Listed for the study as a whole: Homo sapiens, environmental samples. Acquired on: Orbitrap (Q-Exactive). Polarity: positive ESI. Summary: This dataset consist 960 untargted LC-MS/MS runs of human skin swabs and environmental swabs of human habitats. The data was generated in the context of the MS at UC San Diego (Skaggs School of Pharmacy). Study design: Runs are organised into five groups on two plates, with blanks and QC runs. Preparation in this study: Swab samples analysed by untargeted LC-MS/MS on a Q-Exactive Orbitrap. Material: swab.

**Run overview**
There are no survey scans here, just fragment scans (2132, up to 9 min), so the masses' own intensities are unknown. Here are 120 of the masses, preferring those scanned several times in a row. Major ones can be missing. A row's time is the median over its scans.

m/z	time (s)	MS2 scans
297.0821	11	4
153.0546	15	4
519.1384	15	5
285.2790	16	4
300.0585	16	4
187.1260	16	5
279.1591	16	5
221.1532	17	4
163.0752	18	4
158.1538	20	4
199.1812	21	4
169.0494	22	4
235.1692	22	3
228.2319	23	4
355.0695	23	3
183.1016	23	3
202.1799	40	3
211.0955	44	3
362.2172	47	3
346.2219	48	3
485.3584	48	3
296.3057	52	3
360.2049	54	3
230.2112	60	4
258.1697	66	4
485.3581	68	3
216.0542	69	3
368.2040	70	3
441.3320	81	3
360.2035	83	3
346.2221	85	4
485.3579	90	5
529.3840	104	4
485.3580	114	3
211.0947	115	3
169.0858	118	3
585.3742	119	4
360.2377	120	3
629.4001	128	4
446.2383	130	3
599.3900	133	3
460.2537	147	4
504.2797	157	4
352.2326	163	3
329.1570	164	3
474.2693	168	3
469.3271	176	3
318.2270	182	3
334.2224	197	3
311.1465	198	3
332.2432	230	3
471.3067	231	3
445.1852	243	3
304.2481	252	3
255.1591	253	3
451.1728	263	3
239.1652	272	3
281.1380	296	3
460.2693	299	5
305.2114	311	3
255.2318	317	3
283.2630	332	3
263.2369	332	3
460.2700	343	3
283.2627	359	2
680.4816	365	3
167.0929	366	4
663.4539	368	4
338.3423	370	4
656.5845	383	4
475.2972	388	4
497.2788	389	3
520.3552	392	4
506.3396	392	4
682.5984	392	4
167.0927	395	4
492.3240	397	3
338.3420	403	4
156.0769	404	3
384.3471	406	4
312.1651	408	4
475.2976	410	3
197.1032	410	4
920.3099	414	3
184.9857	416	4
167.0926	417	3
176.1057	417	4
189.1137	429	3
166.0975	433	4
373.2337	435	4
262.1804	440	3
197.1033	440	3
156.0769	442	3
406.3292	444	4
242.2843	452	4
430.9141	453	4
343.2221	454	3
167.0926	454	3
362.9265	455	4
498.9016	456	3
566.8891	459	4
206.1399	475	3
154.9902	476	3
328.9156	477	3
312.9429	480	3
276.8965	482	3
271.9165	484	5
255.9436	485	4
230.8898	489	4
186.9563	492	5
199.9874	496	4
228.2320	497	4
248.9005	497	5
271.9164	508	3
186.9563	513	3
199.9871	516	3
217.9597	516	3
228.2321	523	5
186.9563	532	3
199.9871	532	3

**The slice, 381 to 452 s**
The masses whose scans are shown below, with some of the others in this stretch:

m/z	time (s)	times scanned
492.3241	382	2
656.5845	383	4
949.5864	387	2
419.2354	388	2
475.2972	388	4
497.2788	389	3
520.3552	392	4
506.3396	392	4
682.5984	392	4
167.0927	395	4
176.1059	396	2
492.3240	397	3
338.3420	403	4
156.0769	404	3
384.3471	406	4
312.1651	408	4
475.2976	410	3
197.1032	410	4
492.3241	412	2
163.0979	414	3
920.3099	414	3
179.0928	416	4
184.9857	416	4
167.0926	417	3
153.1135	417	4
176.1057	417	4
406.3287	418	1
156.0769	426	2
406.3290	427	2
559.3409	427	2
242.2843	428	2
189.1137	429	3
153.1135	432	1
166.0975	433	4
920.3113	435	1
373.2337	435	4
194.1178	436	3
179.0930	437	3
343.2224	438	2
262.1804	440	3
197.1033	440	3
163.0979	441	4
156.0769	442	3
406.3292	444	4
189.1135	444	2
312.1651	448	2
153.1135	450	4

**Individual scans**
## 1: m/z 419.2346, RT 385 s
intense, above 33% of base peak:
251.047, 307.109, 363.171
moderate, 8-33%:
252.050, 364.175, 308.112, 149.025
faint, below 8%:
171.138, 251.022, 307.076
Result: Ion C24H36O4P+, likely [M+H]+ of C24H35O4P; structure open. Likely class: Organic phosphoric acids and derivatives.
Structure candidates for C24H35O4P [M+H]+, most likely first: CC(C)(C)c1ccc(OP(=O)(O)Oc2ccccc2C(C)(C)C)c(C(C)(C)C)c1 (0.22); CC(C)(C)c1ccc(OP(=O)(O)Oc2ccc(C(C)(C)C)cc2C(C)(C)C)cc1 (in silico) (0.05); other (0.73)
Annotated peaks: 363.171 C20H28O4P+ (loss of C4H8); 307.109 C16H20O4P+; 251.047 C12H12O4P+

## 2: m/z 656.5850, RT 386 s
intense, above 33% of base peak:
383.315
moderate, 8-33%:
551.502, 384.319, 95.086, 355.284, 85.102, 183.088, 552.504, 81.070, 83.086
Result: Ion C39H78NO6+, likely [M+NH4]+ of C39H74O6; structure open. Likely class: Glycerolipids.
Annotated peaks: 551.502 C35H67O4+; 383.315 C23H43O4+; 355.284 C21H39O4+; 95.086 C7H11+; 85.102 C6H13+; 83.086 C6H11+; 81.070 C6H9+

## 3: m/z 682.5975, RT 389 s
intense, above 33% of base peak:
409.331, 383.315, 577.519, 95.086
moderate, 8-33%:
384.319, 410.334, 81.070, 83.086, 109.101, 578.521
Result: Ion C41H80NO6+, likely [M+NH4]+ of C41H76O6; structure open. Likely class: Glycerolipids.
Annotated peaks: 577.519 C37H69O4+; 409.331 C25H45O4+; 383.315 C23H43O4+; 109.101 C8H13+; 95.086 C7H11+; 83.086 C6H11+; 81.070 C6H9+

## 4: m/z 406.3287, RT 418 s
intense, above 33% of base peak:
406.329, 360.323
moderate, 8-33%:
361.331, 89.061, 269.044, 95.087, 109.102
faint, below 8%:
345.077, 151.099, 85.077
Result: Composition C23H45NNaO3+; not identified further. This ion alone may not settle the call.
Annotated peaks: 406.329 precursor; 360.323 C22H43NNaO+ (loss of CH2O2); 151.099 C9H13NO+•; 109.102 C8H13+; 95.087 C7H11+

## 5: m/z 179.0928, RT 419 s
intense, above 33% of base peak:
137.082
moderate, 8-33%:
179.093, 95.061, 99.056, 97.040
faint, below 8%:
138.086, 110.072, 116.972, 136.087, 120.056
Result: Composition C8H11N4O+; not identified further.
Annotated peaks: 179.093 precursor; 137.082 C6H9N4+ (loss of C2H2O); 136.087 C7H10N3+ (loss of HNCO); 120.056 C6H6N3+ (loss of C2H5NO); 110.072 C5H8N3+ (loss of C3H3NO); 99.056 C4H7N2O+ (loss of C4H4N2); 97.040 C4H5N2O+ (loss of C4H6N2); 95.061 C5H7N2+ (loss of C3H4N2O)

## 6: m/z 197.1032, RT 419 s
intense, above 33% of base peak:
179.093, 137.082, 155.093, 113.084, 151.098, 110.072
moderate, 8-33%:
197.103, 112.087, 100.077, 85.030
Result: Ion C8H13N4O2+, likely [M+H]+ of C8H12N4O2; structure open.
Annotated peaks: 197.103 precursor; 179.093 C8H11N4O+ (loss of H2O); 155.093 C6H11N4O+ (loss of C2H2O); 151.098 C7H11N4+ (loss of CH2O2); 137.082 C6H9N4+ (loss of C2H4O2); 112.087 C5H10N3+ (loss of C3H3NO2); 110.072 C5H8N3+ (loss of C3H5NO2)

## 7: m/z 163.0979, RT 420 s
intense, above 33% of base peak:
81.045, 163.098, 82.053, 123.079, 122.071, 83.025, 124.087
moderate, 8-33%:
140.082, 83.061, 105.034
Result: Composition C8H11N4+; not identified further.
Annotated peaks: 163.098 precursor; 124.087 C6H10N3+ (loss of C2HN); 123.079 C6H9N3+•; 122.071 C6H8N3+ (loss of C2H3N); 83.061 C4H7N2+ (loss of C4H4N2); 81.045 C4H5N2+ (loss of C4H6N2)

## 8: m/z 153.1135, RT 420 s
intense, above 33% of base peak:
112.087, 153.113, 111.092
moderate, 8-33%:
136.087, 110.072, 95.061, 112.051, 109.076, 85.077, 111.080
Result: Composition C7H13N4+; not identified further.
Annotated peaks: 153.113 precursor; 136.087 C7H10N3+ (loss of NH3); 112.087 C5H10N3+ (loss of C2H3N); 111.092 C6H11N2+ (loss of CH2N2); 110.072 C5H8N3+ (loss of C2H5N); 109.076 C6H9N2+ (loss of CH4N2); 95.061 C5H7N2+ (loss of C2H6N2); 85.077 C4H9N2+ (loss of C3H4N2)

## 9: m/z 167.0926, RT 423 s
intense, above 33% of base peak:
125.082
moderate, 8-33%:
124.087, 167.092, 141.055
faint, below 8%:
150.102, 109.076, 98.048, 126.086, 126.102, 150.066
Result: Composition C7H11N4O+; not identified further. Likely class: Organonitrogen compounds.
Annotated peaks: 167.092 precursor; 150.066 C7H8N3O+ (loss of NH3); 125.082 C5H9N4+ (loss of C2H2O); 124.087 C6H10N3+ (loss of HNCO); 109.076 C6H9N2+ (loss of CH2N2O)

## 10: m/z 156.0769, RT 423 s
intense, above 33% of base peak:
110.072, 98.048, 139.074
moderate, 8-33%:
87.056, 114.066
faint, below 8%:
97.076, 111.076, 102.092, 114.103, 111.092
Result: Ion C6H10N3O2+, likely [M+H]+ of C6H9N3O2; structure open.
Annotated peaks: 139.074 C6H9N3O+•; 114.066 C4H8N3O+ (loss of C2H2O); 110.072 C5H8N3+ (loss of CH2O2); 97.076 C5H9N2+ (loss of CHNO2); 87.056 C3H7N2O+ (loss of C3H3NO)

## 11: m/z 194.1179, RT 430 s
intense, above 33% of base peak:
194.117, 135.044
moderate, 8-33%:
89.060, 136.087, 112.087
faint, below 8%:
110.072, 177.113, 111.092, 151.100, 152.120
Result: Composition C11H16NO2+; not identified further.
Structure candidates for C11H16NO2 [M]+, most likely first: (4-carboxyphenyl)methyl-trimethylazanium, C[N+](C)(C)Cc1ccc(C(=O)O)cc1 (0.19); other (0.81)
Annotated peaks: 194.117 precursor; 151.100 C9H13NO+•; 135.044 C8H7O2+ (loss of C3H9N)

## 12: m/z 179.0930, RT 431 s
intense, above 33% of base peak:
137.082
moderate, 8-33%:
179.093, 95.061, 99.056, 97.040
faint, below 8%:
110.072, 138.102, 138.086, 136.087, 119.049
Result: Composition C8H11N4O+; not identified further.
Annotated peaks: 179.093 precursor; 137.082 C6H9N4+ (loss of C2H2O); 136.087 C7H10N3+ (loss of HNCO); 110.072 C5H8N3+ (loss of C3H3NO); 99.056 C4H7N2O+ (loss of C4H4N2); 97.040 C4H5N2O+ (loss of C4H6N2); 95.061 C5H7N2+ (loss of C3H4N2O)

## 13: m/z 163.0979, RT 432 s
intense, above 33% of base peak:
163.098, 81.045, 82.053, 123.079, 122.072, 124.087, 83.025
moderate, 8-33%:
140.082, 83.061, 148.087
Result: Composition C8H11N4+; not identified further.
Annotated peaks: 163.098 precursor; 124.087 C6H10N3+ (loss of C2HN); 123.079 C6H9N3+•; 122.072 C6H8N3+ (loss of C2H3N); 83.061 C4H7N2+ (loss of C4H4N2); 81.045 C4H5N2+ (loss of C4H6N2)

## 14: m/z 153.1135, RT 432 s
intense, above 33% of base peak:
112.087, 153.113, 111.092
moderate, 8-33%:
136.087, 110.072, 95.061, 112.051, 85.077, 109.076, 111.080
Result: Composition C7H13N4+; not identified further.
Annotated peaks: 153.113 precursor; 136.087 C7H10N3+ (loss of NH3); 112.087 C5H10N3+ (loss of C2H3N); 111.092 C6H11N2+ (loss of CH2N2); 110.072 C5H8N3+ (loss of C2H5N); 109.076 C6H9N2+ (loss of CH4N2); 95.061 C5H7N2+ (loss of C2H6N2); 85.077 C4H9N2+ (loss of C3H4N2)

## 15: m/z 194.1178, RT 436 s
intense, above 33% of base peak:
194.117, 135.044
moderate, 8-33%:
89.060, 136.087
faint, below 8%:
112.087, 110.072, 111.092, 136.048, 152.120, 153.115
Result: Composition C11H16NO2+; not identified further.
Annotated peaks: 194.117 precursor; 135.044 C8H7O2+ (loss of C3H9N)

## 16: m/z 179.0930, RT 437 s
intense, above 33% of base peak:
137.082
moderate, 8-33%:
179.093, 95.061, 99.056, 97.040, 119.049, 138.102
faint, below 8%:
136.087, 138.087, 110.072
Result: Composition C8H11N4O+; not identified further.
Annotated peaks: 179.093 precursor; 137.082 C6H9N4+ (loss of C2H2O); 136.087 C7H10N3+ (loss of HNCO); 110.072 C5H8N3+ (loss of C3H3NO); 99.056 C4H7N2O+ (loss of C4H4N2); 97.040 C4H5N2O+ (loss of C4H6N2); 95.061 C5H7N2+ (loss of C3H4N2O)

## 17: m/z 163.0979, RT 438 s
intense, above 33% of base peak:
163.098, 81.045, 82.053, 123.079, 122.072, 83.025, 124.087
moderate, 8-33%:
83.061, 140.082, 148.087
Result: Composition C8H11N4+; not identified further.
Annotated peaks: 163.098 precursor; 124.087 C6H10N3+ (loss of C2HN); 123.079 C6H9N3+•; 122.072 C6H8N3+ (loss of C2H3N); 83.061 C4H7N2+ (loss of C4H4N2); 81.045 C4H5N2+ (loss of C4H6N2)

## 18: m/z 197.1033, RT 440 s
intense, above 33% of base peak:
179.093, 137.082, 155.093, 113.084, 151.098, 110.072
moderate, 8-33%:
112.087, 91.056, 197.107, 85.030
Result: Ion C8H13N4O2+, likely [M+H]+ of C8H12N4O2; structure open.
Annotated peaks: 179.093 C8H11N4O+ (loss of H2O); 155.093 C6H11N4O+ (loss of C2H2O); 151.098 C7H11N4+ (loss of CH2O2); 137.082 C6H9N4+ (loss of C2H4O2); 112.087 C5H10N3+ (loss of C3H3NO2); 110.072 C5H8N3+ (loss of C3H5NO2)

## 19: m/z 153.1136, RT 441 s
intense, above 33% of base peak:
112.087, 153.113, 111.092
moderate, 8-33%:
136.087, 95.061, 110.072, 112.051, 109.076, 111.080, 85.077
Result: Composition C7H13N4+; not identified further.
Annotated peaks: 153.113 precursor; 136.087 C7H10N3+ (loss of NH3); 112.087 C5H10N3+ (loss of C2H3N); 111.092 C6H11N2+ (loss of CH2N2); 110.072 C5H8N3+ (loss of C2H5N); 109.076 C6H9N2+ (loss of CH4N2); 95.061 C5H7N2+ (loss of C2H6N2); 85.077 C4H9N2+ (loss of C3H4N2)

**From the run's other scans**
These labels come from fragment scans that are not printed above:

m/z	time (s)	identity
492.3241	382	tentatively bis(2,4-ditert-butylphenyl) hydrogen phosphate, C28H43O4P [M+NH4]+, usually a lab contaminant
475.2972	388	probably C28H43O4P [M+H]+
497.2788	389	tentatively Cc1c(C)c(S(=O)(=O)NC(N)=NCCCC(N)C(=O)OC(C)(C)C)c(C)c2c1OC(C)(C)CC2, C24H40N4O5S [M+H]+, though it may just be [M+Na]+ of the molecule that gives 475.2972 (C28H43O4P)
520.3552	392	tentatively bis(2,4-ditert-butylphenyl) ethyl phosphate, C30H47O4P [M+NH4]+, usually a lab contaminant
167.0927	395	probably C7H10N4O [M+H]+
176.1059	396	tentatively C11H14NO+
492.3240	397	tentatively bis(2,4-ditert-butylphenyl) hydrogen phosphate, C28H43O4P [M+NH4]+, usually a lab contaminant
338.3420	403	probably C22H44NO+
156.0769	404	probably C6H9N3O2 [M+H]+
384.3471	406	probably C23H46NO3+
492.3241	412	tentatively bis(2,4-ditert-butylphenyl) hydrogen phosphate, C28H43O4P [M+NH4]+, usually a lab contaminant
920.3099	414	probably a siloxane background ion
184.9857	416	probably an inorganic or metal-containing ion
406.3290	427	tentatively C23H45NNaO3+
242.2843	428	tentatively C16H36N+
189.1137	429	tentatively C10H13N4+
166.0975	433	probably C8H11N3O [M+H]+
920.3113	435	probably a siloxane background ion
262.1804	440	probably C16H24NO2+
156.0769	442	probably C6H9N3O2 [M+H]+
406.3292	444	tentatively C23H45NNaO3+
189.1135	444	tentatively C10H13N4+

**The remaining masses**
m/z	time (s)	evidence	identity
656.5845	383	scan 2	probably C39H74O6 [M+NH4]+
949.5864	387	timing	probably [2M+H]+ of the molecule that gives 492.3241 (C28H43O4P), usually a lab contaminant
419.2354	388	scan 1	probably C24H35O4P [M+H]+
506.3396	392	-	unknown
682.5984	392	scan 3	probably C41H76O6 [M+NH4]+
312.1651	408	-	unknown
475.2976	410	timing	probably [M+H]+ of the molecule that gives 492.3241 (C28H43O4P), usually a lab contaminant
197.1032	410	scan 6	probably C8H12N4O2 [M+H]+
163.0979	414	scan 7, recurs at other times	C8H11N4+ (perhaps background, or a peak's tail)
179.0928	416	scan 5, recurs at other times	C8H11N4O+ (perhaps background, or a peak's tail)
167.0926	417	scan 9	C7H11N4O+
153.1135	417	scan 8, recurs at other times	C7H13N4+ (perhaps background, or a peak's tail)
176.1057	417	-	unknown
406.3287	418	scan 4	probably C23H45NNaO3+
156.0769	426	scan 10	probably C6H9N3O2 [M+H]+
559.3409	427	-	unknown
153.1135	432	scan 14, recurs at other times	C7H13N4+ (perhaps background, or a peak's tail)
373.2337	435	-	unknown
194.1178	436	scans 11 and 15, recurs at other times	C11H16NO2+ (perhaps background, or a peak's tail)
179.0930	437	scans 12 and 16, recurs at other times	C8H11N4O+ (perhaps background, or a peak's tail)
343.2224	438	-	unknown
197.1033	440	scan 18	probably C8H12N4O2 [M+H]+
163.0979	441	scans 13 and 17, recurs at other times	C8H11N4+ (perhaps background, or a peak's tail)
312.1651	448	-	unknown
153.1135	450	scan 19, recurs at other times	C7H13N4+ (perhaps background, or a peak's tail)

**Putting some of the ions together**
- At 382 s, 2 masses probably come from one molecule, tentatively bis(2,4-ditert-butylphenyl) hydrogen phosphate (C28H43O4P), usually a lab contaminant: 492.3241 [M+NH4]+ and 949.5864 [2M+H]+.
- At 412 s, 2 masses probably come from one molecule, tentatively bis(2,4-ditert-butylphenyl) hydrogen phosphate (C28H43O4P), usually a lab contaminant: 492.3241 [M+NH4]+ and 475.2976 [M+H]+.